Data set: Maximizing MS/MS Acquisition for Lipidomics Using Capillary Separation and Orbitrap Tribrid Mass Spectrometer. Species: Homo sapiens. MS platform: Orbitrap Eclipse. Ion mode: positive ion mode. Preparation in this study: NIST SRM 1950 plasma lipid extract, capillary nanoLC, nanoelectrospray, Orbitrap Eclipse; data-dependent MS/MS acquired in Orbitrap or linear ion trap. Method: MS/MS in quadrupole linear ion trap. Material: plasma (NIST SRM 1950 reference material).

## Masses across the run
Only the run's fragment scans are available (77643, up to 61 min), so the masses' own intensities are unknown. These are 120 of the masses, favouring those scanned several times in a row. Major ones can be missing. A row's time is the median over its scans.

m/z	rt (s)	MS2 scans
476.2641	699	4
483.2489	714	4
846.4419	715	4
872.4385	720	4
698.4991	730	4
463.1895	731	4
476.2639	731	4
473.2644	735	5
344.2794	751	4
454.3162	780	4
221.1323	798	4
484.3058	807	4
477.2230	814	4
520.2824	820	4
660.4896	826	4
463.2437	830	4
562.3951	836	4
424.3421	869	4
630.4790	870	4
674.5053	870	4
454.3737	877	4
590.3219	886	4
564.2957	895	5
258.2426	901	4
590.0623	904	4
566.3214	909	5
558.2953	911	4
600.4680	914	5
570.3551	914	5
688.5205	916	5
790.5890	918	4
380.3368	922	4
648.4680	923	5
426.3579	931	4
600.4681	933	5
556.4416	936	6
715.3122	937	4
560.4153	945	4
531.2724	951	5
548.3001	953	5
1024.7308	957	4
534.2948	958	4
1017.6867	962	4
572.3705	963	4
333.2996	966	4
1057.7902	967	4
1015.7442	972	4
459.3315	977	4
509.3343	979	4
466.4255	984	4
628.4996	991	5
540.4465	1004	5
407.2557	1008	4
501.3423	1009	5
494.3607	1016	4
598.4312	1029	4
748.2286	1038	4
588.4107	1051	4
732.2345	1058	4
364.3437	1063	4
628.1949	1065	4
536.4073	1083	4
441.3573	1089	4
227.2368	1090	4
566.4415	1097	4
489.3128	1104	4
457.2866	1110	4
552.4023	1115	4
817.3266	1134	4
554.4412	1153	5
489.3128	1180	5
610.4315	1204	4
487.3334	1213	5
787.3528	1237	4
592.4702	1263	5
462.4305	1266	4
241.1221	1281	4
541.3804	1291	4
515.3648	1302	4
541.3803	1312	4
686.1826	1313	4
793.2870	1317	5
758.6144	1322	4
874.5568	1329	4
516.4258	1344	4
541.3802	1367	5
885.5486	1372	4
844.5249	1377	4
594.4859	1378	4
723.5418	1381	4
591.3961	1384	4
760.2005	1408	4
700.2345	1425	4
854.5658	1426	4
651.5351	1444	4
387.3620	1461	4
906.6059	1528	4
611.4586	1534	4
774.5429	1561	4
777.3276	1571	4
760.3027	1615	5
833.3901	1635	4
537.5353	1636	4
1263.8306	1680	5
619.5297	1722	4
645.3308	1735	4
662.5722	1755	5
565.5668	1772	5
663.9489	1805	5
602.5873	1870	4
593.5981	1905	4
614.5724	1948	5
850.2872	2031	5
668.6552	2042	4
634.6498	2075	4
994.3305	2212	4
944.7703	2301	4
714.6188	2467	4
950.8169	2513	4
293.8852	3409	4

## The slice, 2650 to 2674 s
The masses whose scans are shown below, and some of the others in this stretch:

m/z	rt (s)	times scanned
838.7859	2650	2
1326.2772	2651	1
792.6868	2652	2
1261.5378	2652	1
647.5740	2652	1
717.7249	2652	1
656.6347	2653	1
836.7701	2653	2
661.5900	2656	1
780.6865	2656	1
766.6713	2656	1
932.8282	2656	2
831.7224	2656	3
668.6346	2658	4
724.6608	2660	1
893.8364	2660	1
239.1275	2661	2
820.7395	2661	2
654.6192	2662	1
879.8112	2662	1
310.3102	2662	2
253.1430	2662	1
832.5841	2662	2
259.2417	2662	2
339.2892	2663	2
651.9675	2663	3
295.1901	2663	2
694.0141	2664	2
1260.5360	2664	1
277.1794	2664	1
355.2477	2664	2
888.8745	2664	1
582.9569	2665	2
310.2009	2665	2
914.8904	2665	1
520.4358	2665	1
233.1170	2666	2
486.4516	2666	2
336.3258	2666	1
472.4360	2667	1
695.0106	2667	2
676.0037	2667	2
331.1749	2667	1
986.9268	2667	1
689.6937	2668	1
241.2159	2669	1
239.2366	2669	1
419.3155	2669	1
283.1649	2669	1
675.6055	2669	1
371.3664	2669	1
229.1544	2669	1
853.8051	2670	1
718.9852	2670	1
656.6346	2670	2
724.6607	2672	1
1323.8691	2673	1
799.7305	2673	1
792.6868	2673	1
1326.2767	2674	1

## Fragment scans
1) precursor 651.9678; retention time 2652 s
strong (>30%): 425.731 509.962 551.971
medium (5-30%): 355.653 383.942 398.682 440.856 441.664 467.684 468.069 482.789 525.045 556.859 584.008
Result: Likely inorganic or metal-containing ion. Confidence 0.65.

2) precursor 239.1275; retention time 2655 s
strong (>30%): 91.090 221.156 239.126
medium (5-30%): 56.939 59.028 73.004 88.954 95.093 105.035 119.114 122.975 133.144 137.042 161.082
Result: Unknown.

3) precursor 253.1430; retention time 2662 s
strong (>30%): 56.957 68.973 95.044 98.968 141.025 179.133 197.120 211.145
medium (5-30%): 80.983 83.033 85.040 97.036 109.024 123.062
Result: No confident match or formula.

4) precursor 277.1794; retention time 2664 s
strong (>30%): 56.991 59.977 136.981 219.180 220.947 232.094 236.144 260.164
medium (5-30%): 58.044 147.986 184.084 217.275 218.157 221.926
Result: Not annotated.

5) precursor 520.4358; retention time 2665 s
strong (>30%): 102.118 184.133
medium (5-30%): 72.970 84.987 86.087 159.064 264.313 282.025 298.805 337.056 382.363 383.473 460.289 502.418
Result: Tentative composition C32H58NO4+. Confidence 0.65.
Annotated peaks: 184.133 = C10H18NO2+ | 159.064 = C7H11O4+

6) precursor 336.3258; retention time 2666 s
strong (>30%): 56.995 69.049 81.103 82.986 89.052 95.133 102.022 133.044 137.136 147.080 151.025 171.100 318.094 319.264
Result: Not annotated.

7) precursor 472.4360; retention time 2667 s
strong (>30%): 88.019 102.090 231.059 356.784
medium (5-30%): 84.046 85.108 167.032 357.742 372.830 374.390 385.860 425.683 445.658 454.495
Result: Tentative composition C28H58NO4+. Much of the strong signal is not assigned to this ion.

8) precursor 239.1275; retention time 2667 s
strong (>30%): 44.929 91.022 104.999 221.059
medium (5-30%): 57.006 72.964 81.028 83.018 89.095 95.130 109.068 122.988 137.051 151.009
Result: No annotation.

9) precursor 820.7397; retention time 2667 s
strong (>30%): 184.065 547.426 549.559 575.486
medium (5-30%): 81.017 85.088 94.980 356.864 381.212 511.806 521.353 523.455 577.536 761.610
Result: Tentative composition C51H98NO6+. Much of the strong signal is not assigned to this ion.

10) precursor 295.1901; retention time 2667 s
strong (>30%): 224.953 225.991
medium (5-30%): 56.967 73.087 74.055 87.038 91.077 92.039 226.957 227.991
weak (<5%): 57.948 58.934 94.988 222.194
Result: Likely siloxane background ion. This scan alone may not settle the call. Confidence 0.93.

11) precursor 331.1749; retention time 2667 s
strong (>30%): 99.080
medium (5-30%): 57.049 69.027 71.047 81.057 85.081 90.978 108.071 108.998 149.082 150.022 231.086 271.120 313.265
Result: Unassigned.

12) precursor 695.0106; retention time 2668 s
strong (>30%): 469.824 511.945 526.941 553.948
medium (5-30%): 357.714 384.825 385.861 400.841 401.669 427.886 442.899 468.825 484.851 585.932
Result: Likely inorganic or metal-containing ion. Confidence 0.65.

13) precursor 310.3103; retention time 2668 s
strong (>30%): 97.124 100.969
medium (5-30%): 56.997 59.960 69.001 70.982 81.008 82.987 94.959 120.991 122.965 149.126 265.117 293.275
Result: Tentative composition C20H40NO+. Much of the strong signal is not assigned to this ion.

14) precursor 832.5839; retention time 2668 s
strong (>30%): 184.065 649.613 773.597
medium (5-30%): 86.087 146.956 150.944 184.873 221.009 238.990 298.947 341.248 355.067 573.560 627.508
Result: Tentative composition C48H83NO8P+. This scan alone may not settle the call.

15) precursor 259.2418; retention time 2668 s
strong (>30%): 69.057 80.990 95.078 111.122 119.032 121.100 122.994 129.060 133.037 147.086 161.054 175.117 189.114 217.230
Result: Losses from the precursor: C2H2O to 217.230.

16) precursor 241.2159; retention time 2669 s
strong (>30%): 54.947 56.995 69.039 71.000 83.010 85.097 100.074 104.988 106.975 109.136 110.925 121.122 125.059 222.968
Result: Unassigned.

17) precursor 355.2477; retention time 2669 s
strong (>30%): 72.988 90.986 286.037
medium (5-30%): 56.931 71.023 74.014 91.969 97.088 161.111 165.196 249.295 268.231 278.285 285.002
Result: Tentative composition C20H35O5+. Another ion of the same compound would help confirm this. Much of the strong signal is not assigned to this ion.

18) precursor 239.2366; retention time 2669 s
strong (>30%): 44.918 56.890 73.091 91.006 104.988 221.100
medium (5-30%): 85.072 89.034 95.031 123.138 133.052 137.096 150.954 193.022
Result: Not annotated.

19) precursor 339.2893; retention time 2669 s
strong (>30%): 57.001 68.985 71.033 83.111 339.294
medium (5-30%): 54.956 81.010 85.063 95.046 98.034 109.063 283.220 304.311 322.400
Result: Not annotated.

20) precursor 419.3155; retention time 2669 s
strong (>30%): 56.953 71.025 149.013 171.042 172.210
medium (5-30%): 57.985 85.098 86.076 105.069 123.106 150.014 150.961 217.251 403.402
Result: Tentative composition C26H43O4+. Much of the strong signal is not assigned to this ion.

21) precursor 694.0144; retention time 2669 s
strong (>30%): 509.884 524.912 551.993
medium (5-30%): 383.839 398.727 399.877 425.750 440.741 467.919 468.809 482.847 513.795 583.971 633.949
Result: Likely inorganic or metal-containing ion. Confidence 0.65.

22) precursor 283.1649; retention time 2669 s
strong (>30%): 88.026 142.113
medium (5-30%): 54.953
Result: Tentative composition C14H23N2O4+. This scan alone may not settle the call. Much of the strong signal is not assigned to this ion.

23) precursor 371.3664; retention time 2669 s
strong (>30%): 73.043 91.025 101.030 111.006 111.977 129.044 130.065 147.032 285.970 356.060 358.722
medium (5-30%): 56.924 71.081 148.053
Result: Unassigned.

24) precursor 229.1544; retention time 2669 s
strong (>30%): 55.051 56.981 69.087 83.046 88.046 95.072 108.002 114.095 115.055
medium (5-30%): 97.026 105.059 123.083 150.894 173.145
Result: Tentative composition C11H21N2O3+. This scan alone may not settle the call.

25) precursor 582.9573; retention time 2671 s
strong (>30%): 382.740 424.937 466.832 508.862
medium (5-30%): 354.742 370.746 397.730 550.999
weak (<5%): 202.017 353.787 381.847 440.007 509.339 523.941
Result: Likely inorganic or metal-containing ion. Confidence 0.65.

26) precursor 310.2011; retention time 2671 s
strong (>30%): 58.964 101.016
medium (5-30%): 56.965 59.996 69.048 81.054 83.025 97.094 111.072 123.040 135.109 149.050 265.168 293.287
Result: Tentative composition C17H28NO4+. Much of the strong signal is not assigned to this ion.

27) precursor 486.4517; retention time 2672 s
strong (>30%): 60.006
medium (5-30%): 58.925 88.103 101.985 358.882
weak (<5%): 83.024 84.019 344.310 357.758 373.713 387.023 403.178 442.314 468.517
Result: Tentative composition C29H60NO4+. Much of the strong signal is not assigned to this ion.

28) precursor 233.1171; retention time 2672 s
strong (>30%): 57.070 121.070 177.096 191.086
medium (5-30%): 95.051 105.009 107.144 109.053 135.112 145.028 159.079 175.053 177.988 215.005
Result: Tentative composition C14H17O3+. Much of the strong signal is not assigned to this ion.

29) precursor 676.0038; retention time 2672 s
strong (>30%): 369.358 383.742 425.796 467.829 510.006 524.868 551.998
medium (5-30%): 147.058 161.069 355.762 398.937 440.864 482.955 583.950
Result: Likely inorganic or metal-containing ion. This scan alone may not settle the call. Confidence 0.78.

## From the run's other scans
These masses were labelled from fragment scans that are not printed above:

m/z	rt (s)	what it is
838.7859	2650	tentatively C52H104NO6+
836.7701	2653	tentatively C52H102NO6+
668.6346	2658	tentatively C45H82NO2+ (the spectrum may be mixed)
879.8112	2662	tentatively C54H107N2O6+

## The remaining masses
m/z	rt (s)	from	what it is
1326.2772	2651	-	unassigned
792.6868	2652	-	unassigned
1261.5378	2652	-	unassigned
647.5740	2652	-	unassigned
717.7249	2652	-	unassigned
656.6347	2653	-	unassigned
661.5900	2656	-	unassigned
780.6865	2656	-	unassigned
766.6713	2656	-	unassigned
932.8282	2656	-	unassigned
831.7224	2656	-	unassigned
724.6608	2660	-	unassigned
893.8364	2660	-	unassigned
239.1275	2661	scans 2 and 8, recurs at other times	unassigned (perhaps background, or a peak's tail)
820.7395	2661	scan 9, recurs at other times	tentatively C51H98NO6+ (the spectrum may be mixed) (perhaps background, or a peak's tail)
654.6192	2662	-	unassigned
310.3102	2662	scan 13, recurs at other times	tentatively C20H40NO+ (the spectrum may be mixed) (perhaps background, or a peak's tail)
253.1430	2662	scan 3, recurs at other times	unassigned (perhaps background, or a peak's tail)
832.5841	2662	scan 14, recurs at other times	tentatively C48H83NO8P+ (perhaps background, or a peak's tail)
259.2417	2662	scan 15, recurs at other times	unassigned (perhaps background, or a peak's tail)
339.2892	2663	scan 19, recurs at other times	unassigned (perhaps background, or a peak's tail)
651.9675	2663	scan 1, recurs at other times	probably an inorganic or metal-containing ion (perhaps background, or a peak's tail)
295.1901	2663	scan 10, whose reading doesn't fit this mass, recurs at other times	unassigned (perhaps background, or a peak's tail)
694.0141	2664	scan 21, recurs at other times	probably an inorganic or metal-containing ion (perhaps background, or a peak's tail)
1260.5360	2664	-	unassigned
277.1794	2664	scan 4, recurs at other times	unassigned (perhaps background, or a peak's tail)
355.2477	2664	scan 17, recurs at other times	tentatively C20H35O5+ (the spectrum may be mixed) (perhaps background, or a peak's tail)
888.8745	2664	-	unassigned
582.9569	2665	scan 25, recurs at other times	probably an inorganic or metal-containing ion (perhaps background, or a peak's tail)
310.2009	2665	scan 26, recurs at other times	tentatively C17H28NO4+ (the spectrum may be mixed) (perhaps background, or a peak's tail)
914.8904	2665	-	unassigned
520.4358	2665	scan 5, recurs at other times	tentatively C32H58NO4+ (perhaps background, or a peak's tail)
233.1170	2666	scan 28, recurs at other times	tentatively C14H17O3+ (the spectrum may be mixed) (perhaps background, or a peak's tail)
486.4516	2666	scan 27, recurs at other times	tentatively C29H60NO4+ (the spectrum may be mixed) (perhaps background, or a peak's tail)
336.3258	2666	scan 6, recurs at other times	unassigned (perhaps background, or a peak's tail)
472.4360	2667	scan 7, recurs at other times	tentatively C28H58NO4+ (the spectrum may be mixed) (perhaps background, or a peak's tail)
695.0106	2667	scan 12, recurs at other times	probably an inorganic or metal-containing ion (perhaps background, or a peak's tail)
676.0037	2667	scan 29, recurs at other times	probably an inorganic or metal-containing ion (perhaps background, or a peak's tail)
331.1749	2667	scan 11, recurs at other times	unassigned (perhaps background, or a peak's tail)
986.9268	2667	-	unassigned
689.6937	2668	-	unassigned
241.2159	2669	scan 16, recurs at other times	unassigned (perhaps background, or a peak's tail)
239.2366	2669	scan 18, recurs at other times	unassigned (perhaps background, or a peak's tail)
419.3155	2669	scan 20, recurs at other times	tentatively C26H43O4+ (the spectrum may be mixed) (perhaps background, or a peak's tail)
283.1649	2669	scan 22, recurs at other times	tentatively C14H23N2O4+ (the spectrum may be mixed) (perhaps background, or a peak's tail)
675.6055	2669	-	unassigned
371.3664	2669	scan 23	unassigned
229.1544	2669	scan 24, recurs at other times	tentatively C11H21N2O3+ (perhaps background, or a peak's tail)
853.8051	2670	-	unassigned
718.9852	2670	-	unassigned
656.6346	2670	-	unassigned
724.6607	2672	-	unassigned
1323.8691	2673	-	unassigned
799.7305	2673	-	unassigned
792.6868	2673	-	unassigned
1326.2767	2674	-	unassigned